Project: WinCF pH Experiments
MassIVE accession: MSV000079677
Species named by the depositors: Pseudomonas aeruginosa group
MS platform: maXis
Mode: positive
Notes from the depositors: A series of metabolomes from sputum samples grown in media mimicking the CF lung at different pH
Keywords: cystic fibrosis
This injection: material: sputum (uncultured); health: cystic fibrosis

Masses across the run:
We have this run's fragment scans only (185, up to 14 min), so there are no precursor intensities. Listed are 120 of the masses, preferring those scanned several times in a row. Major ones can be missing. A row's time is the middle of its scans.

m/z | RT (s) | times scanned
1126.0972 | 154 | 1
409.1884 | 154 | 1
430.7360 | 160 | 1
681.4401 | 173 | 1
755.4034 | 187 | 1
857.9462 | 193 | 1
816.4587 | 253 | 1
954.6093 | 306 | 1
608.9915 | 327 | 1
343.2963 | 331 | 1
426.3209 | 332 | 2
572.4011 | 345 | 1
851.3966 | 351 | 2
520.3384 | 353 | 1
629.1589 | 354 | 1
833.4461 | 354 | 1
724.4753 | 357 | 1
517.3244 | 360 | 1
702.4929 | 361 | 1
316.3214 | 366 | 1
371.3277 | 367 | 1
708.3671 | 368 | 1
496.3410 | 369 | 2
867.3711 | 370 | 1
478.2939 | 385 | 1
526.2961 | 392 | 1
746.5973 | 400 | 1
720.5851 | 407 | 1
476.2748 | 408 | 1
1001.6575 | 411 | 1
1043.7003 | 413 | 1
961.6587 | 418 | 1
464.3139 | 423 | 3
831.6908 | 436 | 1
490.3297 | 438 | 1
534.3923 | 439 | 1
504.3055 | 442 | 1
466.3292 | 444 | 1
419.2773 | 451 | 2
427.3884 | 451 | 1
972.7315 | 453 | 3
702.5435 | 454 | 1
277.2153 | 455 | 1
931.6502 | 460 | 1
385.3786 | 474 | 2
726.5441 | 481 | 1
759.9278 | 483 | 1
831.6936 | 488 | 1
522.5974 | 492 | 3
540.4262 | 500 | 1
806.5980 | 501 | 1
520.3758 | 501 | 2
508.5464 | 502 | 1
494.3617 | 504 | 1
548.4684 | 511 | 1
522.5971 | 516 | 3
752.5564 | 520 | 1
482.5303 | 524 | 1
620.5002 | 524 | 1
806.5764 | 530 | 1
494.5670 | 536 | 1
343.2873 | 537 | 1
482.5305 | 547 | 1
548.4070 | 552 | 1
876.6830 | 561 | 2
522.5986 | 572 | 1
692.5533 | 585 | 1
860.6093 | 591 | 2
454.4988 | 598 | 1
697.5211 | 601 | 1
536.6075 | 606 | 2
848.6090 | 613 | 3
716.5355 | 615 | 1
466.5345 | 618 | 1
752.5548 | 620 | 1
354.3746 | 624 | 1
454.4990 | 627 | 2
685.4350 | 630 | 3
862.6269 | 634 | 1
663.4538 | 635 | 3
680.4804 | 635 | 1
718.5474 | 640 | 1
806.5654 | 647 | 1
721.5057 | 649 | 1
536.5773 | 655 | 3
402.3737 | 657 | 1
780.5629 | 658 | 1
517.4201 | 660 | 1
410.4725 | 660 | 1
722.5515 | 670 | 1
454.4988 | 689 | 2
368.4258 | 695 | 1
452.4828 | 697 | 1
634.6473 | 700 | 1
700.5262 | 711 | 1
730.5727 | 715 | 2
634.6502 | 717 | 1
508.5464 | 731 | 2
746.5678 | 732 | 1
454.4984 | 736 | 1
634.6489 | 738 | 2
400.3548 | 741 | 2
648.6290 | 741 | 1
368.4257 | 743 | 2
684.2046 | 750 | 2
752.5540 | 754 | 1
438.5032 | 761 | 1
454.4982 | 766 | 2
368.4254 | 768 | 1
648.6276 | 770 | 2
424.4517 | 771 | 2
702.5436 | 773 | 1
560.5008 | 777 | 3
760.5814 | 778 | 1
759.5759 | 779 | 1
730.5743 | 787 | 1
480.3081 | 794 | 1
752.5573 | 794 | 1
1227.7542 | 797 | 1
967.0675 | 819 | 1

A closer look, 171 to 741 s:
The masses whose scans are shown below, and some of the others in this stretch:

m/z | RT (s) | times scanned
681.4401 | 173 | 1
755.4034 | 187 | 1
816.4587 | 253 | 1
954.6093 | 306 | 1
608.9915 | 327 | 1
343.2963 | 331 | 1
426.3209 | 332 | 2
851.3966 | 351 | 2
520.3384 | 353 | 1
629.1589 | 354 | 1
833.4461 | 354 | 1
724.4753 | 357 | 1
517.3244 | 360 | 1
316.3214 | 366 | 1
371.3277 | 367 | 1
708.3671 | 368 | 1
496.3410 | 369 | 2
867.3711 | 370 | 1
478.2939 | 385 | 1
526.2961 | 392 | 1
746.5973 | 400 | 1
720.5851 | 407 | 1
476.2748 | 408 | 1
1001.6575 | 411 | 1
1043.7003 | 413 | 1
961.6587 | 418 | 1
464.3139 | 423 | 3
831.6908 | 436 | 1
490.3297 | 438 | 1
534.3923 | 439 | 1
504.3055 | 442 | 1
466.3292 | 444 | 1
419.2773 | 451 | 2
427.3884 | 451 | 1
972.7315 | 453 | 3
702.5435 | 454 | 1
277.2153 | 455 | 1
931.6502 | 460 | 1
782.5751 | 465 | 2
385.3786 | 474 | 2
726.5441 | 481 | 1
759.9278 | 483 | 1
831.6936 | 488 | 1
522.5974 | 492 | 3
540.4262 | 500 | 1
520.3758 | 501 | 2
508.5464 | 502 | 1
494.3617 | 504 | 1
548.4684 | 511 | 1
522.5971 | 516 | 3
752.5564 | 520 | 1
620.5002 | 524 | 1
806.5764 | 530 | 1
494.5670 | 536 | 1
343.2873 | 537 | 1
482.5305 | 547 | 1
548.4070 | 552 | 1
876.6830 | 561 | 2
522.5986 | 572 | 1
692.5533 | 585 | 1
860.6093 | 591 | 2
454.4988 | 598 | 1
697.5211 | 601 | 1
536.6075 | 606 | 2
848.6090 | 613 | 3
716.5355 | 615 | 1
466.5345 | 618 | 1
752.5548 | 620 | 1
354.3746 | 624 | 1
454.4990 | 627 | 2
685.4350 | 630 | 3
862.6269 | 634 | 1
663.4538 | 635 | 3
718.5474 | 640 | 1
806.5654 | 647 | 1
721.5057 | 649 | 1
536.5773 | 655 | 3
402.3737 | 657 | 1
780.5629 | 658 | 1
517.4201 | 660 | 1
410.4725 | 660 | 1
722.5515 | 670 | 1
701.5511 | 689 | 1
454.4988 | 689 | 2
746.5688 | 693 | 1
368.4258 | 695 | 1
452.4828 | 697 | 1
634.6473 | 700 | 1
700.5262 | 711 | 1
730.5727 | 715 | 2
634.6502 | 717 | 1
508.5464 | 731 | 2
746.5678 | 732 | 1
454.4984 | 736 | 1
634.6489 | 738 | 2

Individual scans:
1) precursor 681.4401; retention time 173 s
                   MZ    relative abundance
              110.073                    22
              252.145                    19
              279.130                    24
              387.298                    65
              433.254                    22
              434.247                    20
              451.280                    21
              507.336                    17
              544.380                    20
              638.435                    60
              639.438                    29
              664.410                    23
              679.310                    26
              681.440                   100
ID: Neutral losses: NH3 to 664.410, HNCO to 638.435.

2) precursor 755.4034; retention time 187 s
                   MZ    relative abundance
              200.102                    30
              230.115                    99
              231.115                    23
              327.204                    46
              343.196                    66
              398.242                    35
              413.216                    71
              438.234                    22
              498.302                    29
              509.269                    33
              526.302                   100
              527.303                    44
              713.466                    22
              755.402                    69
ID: Not annotated.

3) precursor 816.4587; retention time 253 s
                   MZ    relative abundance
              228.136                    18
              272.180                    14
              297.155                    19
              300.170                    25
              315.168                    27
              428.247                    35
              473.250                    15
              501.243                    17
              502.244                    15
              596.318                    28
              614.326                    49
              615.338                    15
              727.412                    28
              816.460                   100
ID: Best ion formula, uncertain: C39H62N9O10+. (p = 0.52).
Peak assignments:
- m/z 300.170 C17H22N3O2+
- m/z 727.412 C36H55N8O8+
- m/z 816.460 precursor

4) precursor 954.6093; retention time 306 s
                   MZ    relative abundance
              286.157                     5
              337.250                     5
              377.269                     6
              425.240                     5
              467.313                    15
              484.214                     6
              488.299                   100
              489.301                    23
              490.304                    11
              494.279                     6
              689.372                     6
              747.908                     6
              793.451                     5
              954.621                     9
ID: Best ion formula, uncertain: C52H86N2NaO12+. The selected precursor is its M+1 isotope peak. (p = 0.79)

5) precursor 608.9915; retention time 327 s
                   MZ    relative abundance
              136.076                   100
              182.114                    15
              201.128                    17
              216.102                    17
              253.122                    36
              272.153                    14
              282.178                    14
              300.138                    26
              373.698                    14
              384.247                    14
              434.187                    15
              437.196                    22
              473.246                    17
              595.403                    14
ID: By mass alone: 136.076 C8H10NO+. Commonly read as 136.076 (tyrosine immonium), though other structures fit.

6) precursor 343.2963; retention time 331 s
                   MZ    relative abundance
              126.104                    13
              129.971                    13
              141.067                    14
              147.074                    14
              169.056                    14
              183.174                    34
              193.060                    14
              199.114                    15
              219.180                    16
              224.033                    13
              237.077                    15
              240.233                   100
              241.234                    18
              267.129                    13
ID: Best ion formula, uncertain: C19H39N2O3+. Much of the strong signal is not assigned to this ion.

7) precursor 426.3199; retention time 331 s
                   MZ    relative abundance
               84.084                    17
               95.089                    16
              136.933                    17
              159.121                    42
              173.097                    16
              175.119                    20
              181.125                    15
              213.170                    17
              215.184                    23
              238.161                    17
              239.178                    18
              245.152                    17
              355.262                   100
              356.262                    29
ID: [M+NH4]+ of C24H40O5; a weak lead is cholic acid, CC(CCC(=O)O)C1CCC2C3C(O)CC4CC(O)CCC4(C)C3CC(O)C12C or something close to it. Much of the strong signal is not assigned to this ion.

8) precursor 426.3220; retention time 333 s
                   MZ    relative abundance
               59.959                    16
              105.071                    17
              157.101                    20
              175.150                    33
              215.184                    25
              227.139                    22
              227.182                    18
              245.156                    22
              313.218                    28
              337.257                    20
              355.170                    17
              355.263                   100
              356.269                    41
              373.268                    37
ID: [M+NH4]+ of C24H40O5; a weak lead is cholic acid, CC(CCC(=O)O)C1CCC2C3C(O)CC4CC(O)CCC4(C)C3CC(O)C12C or something close to it. Much of the strong signal is not assigned to this ion.

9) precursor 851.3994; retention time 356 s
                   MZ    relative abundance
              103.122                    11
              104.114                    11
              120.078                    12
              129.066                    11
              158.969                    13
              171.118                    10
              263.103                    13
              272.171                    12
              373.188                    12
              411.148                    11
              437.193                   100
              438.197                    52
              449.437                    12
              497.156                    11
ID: By mass alone: 171.118 C13H15+, 103.122 C5H15N2+.

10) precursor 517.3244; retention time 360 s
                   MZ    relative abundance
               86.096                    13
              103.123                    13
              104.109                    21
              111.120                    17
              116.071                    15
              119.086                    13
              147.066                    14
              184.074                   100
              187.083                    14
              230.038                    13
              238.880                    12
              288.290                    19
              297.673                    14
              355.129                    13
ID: By mass alone: 119.086 C9H11+, 116.071 C5H10NO2+, 103.123 C5H15N2+, 86.096 C5H12N+.

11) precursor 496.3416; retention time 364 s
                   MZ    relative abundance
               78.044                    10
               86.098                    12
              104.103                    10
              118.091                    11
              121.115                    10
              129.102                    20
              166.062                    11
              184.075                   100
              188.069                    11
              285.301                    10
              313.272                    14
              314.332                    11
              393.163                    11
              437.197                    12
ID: Best ion formula, uncertain: C24H51NO7P+. (p = 0.85). Likely class: Glycerophospholipids.
Peak assignments:
- m/z 166.062 C5H13NO3P+
- m/z 188.069 C4H15NO5P+
- m/z 313.272 C19H37O3+

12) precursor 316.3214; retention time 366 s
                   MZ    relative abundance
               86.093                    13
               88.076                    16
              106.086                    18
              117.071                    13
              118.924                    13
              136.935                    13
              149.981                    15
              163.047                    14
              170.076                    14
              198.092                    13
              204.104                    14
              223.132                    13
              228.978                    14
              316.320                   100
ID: Best ion formula, uncertain: C19H42NO2+. Much of the strong signal is not assigned to this ion.

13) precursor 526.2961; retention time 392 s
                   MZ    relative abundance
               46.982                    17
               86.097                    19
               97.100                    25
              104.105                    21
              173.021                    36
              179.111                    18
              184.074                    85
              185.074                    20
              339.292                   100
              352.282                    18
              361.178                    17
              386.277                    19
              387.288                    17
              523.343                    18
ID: By mass alone: 97.100 C7H13+, 86.097 C5H12N+.

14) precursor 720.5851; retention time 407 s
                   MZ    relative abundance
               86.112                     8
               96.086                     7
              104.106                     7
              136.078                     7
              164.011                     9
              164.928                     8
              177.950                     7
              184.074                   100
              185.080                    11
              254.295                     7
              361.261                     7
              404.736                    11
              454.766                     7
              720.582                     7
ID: Best ion formula, uncertain: C40H83NO7P+. A better scan would help confirm this. (p = 0.58).
Peak assignments:
- m/z 104.106 C5H14NO+
- m/z 164.011 C4H7NO4P+
- m/z 720.582 precursor

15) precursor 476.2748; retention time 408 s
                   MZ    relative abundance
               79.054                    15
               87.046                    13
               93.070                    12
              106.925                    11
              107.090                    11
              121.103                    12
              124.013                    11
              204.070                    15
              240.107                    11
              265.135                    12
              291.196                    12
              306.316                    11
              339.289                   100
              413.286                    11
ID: Ion formula C21H44NNaO7P+; adduct and structure open. A better scan would help confirm this.

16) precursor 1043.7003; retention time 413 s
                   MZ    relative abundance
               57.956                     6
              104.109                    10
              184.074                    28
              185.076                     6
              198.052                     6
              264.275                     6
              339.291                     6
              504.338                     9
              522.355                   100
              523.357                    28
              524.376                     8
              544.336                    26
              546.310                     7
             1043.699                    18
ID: Best ion formula, uncertain: C52H105N2O14P2+. A better scan would help confirm this. Much of the strong signal is not assigned to this ion.

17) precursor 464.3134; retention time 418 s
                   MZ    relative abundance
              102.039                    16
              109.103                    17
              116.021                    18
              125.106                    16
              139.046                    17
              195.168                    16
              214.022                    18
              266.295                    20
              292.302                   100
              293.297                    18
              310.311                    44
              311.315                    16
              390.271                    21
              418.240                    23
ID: Ion formula C23H47NO6P+; adduct and structure open. A better scan would help confirm this.

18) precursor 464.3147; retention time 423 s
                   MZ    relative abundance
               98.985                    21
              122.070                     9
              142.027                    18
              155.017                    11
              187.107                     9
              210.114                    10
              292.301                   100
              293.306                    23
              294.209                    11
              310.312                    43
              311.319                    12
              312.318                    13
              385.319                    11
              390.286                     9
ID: Tentatively the lipid LPE O-18:2 (C23H46NO6P, [M+H]+). (p = 0.57).
Peak assignments:
- m/z 142.027 C2H9NO4P+
- m/z 292.301 C20H38N+
- m/z 310.312 C20H40NO+

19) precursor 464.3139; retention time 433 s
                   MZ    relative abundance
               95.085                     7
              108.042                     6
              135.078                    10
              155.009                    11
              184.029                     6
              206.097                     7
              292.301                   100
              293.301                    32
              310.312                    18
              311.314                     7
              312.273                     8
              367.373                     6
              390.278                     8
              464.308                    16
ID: Tentatively the lipid LPE O-18:2 (C23H46NO6P, [M+H]+). (p = 0.57).
Peak assignments:
- m/z 95.085 C7H11+
- m/z 292.301 C20H38N+
- m/z 310.312 C20H40NO+
- m/z 390.278 C20H41NO4P+
- m/z 464.308 precursor

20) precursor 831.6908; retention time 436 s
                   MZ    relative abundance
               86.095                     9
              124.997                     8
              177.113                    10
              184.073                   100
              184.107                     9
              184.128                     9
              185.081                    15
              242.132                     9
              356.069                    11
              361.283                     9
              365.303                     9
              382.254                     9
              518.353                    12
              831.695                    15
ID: Likely formula C47H95N2O7P ([M+H]+, ion C47H96N2O7P+). A better scan would help confirm this. (p = 0.72).
Peak assignments:
- m/z 124.997 C4HN2O3+
- m/z 185.081 C9H13O4+
- m/z 361.283 C22H37N2O2+
- m/z 365.303 C23H41O3+
- m/z 831.695 precursor

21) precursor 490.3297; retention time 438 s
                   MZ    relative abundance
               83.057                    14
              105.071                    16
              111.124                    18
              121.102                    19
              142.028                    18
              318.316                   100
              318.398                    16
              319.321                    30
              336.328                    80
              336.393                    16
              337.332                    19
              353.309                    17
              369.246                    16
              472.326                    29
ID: Tentatively the lipid LPE O-20:3 (C25H48NO6P, [M+H]+).

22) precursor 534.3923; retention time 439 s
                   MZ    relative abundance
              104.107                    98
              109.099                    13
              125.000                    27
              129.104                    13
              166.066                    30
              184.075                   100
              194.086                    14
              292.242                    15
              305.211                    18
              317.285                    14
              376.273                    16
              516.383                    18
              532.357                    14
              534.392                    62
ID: Tentatively the lipid LPC O-20:2 (C28H56NO6P, [M+H]+). (p = 0.57).
Peak assignments:
- m/z 104.107 C5H14NO+
- m/z 125.000 C2H6O4P+
- m/z 166.066 C12H8N+
- m/z 516.383 C28H55NO5P+
- m/z 534.392 precursor

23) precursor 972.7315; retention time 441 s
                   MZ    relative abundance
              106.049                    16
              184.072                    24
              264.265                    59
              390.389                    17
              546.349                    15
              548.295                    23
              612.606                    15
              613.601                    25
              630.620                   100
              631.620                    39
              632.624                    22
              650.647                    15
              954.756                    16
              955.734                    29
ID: Likely formula C54H101NO13 ([M+H]+, ion C54H102NO13+). (p = 0.74). Likely class: Sphingolipids.
Peak assignments:
- m/z 106.049 C3H8NO3+
- m/z 546.349 C24H52NO12+
- m/z 612.606 C42H78NO+
- m/z 630.620 C42H80NO2+
- m/z 650.647 C42H84NO3+
- m/z 955.734 C54H101NO12+•

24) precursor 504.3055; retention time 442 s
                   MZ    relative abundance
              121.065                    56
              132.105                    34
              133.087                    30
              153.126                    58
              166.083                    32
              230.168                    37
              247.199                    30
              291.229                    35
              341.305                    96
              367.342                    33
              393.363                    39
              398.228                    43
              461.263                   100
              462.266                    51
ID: Tentatively the lipid LPE 18:0 (C23H48NO7P, [M+Na]+). (p = 0.57).
Peak assignments:
- m/z 121.065 C8H9O+
- m/z 153.126 C10H17O+
- m/z 166.083 C7H13NNaO2+
- m/z 291.229 C17H32NaO2+
- m/z 341.305 C21H41O3+
- m/z 461.263 C21H43NaO7P+

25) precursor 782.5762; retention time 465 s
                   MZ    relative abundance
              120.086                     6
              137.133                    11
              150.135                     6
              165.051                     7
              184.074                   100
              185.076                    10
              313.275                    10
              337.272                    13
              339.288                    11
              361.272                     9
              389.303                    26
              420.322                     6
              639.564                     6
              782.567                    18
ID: By mass alone: 137.133 C10H17+.

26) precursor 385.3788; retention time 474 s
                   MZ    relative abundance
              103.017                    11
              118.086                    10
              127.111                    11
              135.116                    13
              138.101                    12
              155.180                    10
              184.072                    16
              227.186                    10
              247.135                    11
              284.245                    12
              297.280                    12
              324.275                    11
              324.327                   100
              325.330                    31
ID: By mass alone: 155.180 C11H23+, 135.116 C10H15+, 118.086 C5H12NO2+.

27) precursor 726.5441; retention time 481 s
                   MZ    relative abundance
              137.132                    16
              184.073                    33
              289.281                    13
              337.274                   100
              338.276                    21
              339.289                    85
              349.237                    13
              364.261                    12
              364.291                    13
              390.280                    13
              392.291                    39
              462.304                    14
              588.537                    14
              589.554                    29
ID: Ion formula C41H77NO7P+; adduct and structure open. (p = 0.98). Likely class: Glycerophospholipids.
Peak assignments:
- m/z 137.132 C10H17+
- m/z 337.274 C21H37O3+
- m/z 339.289 C21H39O3+
- m/z 349.237 C21H33O4+
- m/z 390.280 C27H36NO+
- m/z 392.291 C20H43NO4P+
- m/z 588.537 C38H70NO3+
- m/z 589.554 C39H73O3+

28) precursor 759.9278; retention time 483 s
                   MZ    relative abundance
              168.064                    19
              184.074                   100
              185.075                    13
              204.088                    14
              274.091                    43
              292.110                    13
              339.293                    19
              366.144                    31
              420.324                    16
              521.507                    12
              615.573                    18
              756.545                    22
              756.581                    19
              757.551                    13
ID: Unassigned.

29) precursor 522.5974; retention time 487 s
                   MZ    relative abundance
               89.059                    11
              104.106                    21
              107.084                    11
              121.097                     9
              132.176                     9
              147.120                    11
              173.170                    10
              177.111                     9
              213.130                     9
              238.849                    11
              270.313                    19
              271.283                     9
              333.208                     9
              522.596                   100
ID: Best ion formula, uncertain: C36H76N+.

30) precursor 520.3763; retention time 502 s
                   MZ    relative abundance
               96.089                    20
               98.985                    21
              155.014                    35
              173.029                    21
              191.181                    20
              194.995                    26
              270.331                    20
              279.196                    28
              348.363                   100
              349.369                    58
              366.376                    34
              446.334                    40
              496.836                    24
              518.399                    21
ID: Best ion formula, uncertain: C27H55NO6P+. A better scan would help confirm this.

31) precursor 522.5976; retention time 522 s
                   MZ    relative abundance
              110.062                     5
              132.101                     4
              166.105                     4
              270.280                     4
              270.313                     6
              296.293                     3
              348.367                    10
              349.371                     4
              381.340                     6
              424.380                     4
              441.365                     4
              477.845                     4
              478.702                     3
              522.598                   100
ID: Not annotated.

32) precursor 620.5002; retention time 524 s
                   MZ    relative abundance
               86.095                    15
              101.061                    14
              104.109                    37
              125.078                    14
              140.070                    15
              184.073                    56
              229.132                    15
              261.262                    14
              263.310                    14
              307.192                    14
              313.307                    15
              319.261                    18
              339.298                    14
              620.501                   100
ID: Best ion formula, uncertain: C34H71NO6P+.

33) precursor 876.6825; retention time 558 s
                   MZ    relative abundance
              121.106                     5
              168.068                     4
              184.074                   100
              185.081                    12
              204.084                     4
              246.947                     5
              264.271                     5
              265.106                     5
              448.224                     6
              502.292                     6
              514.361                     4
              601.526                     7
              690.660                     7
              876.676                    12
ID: Level 3: PC O-44:6 | C52H94NO7P | [M+H]+.
Peak assignments:
- m/z 185.081 C9H13O4+
- m/z 502.292 C25H45NO7P+
- m/z 876.676 precursor

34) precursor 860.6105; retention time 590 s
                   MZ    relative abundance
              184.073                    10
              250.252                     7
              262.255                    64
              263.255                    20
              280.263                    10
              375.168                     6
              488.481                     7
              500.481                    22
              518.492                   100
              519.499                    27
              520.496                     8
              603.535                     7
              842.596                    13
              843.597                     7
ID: Tentatively the lipid Hex2Cer 34:2;O2 (C46H85NO13, [M+H]+). (p = 0.72).
Peak assignments:
- m/z 250.252 C17H32N+
- m/z 280.263 C18H34NO+
- m/z 488.481 C33H62NO+
- m/z 500.481 C34H62NO+
- m/z 518.492 C34H64NO2+
- m/z 603.535 C39H71O4+
- m/z 842.596 C46H84NO12+

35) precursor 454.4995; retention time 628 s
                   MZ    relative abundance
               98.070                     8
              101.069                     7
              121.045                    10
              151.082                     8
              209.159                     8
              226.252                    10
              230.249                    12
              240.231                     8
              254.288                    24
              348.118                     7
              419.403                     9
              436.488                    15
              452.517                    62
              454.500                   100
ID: Best ion formula, uncertain: C30H64NO+. A better scan would help confirm this.

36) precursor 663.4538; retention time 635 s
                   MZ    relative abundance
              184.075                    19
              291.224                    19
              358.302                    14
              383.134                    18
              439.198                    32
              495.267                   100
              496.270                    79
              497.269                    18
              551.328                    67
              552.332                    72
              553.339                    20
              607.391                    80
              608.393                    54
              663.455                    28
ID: Likely Tris(2,4-di-tert-butylphenyl)phosphate, CC(C)(C)c1ccc(OP(=O)(Oc2ccc(C(C)(C)C)cc2C(C)(C)C)Oc2ccc(C(C)(C)C)cc2C(C)(C)C)c(C(C)(C)C)c1 or a close isomer (C42H63O4P, [M+H]+). (p = 0.81).
Possible structures for C42H63O4P [M+H]+ (probability):
- 50% Tris(2,4-di-tert-butylphenyl)phosphate, CC(C)(C)c1ccc(OP(=O)(Oc2ccc(C(C)(C)C)cc2C(C)(C)C)Oc2ccc(C(C)(C)C)cc2C(C)(C)C)c(C(C)(C)C)c1
- 5% tris(2,5-ditert-butylphenyl) phosphate, CC(C)(C)c1ccc(C(C)(C)C)c(OP(=O)(Oc2cc(C(C)(C)C)ccc2C(C)(C)C)Oc2cc(C(C)(C)C)ccc2C(C)(C)C)c1
- 5% tris(2,6-ditert-butylphenyl) phosphate, CC(C)(C)c1cccc(C(C)(C)C)c1OP(=O)(Oc1c(C(C)(C)C)cccc1C(C)(C)C)Oc1c(C(C)(C)C)cccc1C(C)(C)C
- 4% tris(3,4-ditert-butylphenyl) phosphate, CC(C)(C)c1ccc(OP(=O)(Oc2ccc(C(C)(C)C)c(C(C)(C)C)c2)Oc2ccc(C(C)(C)C)c(C(C)(C)C)c2)cc1C(C)(C)C
- 3% tris(2,3-ditert-butylphenyl) phosphate, CC(C)(C)c1cccc(OP(=O)(Oc2cccc(C(C)(C)C)c2C(C)(C)C)Oc2cccc(C(C)(C)C)c2C(C)(C)C)c1C(C)(C)C
- 33% not listed
Peak assignments:
- m/z 495.267 C30H40O4P+
- m/z 551.328 C34H48O4P+
- m/z 552.332 C34H49O4P+•
- m/z 607.391 C38H56O4P+
- m/z 663.455 precursor

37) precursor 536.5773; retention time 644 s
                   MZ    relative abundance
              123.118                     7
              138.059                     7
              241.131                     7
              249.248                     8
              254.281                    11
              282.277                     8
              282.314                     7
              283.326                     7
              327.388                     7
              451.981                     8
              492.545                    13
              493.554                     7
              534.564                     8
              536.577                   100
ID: Best ion formula, uncertain: C36H74NO+.

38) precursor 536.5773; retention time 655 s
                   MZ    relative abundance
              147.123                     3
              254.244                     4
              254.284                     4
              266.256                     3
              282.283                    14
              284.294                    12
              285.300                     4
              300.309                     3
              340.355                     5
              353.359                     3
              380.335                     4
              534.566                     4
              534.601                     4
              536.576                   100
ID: Best ion formula, uncertain: C36H74NO+. A better scan would help confirm this.

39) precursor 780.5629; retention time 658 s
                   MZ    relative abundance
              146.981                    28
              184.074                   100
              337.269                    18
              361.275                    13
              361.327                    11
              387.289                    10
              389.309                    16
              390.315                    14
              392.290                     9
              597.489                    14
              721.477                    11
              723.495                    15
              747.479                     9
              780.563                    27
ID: No confident match or formula.

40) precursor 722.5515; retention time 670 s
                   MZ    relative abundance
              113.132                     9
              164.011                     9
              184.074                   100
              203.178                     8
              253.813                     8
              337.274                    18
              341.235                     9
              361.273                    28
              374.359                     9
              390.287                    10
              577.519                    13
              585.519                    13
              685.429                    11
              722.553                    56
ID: By mass alone: 113.132 C8H17+. Candidate ion formulas, none certain: C37H76N3O10+ 0.08.

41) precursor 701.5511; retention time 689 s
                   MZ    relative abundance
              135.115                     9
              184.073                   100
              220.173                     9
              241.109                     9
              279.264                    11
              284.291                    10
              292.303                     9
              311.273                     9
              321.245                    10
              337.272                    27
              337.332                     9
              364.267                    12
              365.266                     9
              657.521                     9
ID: No confident match or formula.

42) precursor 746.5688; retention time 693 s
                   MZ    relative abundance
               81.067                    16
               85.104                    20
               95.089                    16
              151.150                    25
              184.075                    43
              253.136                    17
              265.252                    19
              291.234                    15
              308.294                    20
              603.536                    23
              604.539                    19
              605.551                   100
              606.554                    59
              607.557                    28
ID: Ion formula C41H81NO8P+; adduct and structure open. (p = 0.98). Likely class: Glycerophospholipids.
Peak assignments:
- m/z 265.252 C18H33O+
- m/z 308.294 C20H38NO+
- m/z 603.536 C39H71O4+
- m/z 604.539 C35H75NO4P+
- m/z 605.551 C39H73O4+
- m/z 606.554 C35H77NO4P+

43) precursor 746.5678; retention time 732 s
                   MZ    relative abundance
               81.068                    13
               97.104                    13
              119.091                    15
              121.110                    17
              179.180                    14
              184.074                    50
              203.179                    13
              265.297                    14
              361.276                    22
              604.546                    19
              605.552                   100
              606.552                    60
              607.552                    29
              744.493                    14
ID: Ion formula C41H81NO8P+; adduct and structure open. (p = 0.99). Likely class: Glycerophospholipids.
Peak assignments:
- m/z 179.180 C13H23+
- m/z 203.179 C15H23+
- m/z 604.546 C35H75NO4P+
- m/z 605.552 C39H73O4+

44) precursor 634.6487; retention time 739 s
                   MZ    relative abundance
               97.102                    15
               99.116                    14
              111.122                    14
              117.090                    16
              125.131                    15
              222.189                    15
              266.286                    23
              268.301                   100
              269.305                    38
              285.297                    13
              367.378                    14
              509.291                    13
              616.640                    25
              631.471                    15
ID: Best ion formula, uncertain: C42H84NO2+. Much of the strong signal is not assigned to this ion.

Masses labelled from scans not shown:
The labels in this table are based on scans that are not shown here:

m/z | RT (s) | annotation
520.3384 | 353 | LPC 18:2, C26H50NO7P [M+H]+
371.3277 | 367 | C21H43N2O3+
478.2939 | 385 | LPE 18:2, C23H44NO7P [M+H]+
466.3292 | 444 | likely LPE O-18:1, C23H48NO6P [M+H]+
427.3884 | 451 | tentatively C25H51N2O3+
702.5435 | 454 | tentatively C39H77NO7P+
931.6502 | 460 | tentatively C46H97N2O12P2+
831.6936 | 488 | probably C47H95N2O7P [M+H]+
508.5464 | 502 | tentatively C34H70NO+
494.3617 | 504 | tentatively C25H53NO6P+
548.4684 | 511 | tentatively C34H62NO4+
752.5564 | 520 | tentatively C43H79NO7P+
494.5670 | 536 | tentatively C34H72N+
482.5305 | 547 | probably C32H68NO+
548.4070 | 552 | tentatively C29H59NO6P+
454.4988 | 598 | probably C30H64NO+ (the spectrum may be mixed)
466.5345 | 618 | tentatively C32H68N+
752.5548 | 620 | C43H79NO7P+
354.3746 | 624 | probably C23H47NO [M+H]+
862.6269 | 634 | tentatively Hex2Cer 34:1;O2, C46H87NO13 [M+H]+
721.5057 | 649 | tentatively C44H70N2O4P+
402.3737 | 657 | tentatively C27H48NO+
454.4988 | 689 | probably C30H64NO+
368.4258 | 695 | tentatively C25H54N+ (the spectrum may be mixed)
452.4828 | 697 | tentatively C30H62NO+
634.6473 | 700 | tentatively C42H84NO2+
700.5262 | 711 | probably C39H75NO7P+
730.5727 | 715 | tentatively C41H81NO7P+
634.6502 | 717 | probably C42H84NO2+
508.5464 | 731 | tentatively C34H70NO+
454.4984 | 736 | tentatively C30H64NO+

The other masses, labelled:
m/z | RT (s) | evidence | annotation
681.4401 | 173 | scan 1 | unassigned
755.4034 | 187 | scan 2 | unassigned
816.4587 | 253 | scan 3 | tentatively C39H62N9O10+
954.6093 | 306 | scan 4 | perhaps an isotope peak of C52H86N2NaO12+
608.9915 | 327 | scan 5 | unassigned
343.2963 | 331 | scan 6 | tentatively C19H39N2O3+ (the spectrum may be mixed)
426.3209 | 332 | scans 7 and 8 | tentatively cholic acid or an isomer, C24H40O5 [M+NH4]+ (the spectrum may be mixed)
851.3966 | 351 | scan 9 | unassigned
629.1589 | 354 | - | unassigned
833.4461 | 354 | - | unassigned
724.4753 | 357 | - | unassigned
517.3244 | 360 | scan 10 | unassigned
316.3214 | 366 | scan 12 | tentatively C19H42NO2+ (the spectrum may be mixed)
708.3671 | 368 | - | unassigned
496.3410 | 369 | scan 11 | tentatively C24H51NO7P+
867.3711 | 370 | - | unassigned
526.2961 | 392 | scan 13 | unassigned
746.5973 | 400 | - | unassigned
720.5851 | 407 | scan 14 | tentatively C40H83NO7P+
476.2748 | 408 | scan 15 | probably C21H44NNaO7P+
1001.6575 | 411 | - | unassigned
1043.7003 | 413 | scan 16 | tentatively C52H105N2O14P2+ (the spectrum may be mixed)
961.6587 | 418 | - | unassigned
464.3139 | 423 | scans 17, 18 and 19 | tentatively LPE O-18:2, C23H46NO6P [M+H]+
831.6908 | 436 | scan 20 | probably C47H95N2O7P [M+H]+
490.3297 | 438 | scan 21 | tentatively LPE O-20:3, C25H48NO6P [M+H]+
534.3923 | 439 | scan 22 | tentatively LPC O-20:2, C28H56NO6P [M+H]+
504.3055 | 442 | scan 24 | tentatively LPE 18:0, C23H48NO7P [M+Na]+
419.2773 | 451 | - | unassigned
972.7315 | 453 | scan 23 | probably C54H101NO13 [M+H]+
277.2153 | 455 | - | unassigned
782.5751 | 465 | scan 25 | unassigned
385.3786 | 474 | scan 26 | unassigned
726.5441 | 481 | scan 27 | C41H77NO7P+
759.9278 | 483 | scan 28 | unassigned
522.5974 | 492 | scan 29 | tentatively C36H76N+
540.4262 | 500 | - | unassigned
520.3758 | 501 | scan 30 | tentatively C27H55NO6P+
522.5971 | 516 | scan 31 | unassigned
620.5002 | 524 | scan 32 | tentatively C34H71NO6P+
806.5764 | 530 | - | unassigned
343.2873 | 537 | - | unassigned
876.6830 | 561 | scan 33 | PC O-44:6, C52H94NO7P [M+H]+
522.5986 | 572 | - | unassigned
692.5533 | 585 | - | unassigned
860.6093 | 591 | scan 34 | tentatively Hex2Cer 34:2;O2, C46H85NO13 [M+H]+
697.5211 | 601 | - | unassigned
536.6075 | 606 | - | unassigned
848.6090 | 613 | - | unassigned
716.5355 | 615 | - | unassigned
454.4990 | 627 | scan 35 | tentatively C30H64NO+
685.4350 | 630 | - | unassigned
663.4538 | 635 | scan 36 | likely Tris(2,4-di-tert-butylphenyl)phosphate or an isomer, C42H63O4P [M+H]+, usually a lab contaminant
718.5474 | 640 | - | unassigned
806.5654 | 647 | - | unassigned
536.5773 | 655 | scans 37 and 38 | tentatively C36H74NO+
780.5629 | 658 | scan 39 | unassigned
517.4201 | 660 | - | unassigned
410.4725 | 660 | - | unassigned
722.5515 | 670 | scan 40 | unassigned
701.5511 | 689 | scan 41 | unassigned
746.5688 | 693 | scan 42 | C41H81NO8P+
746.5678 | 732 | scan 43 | C41H81NO8P+
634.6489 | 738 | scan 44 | tentatively C42H84NO2+ (the spectrum may be mixed)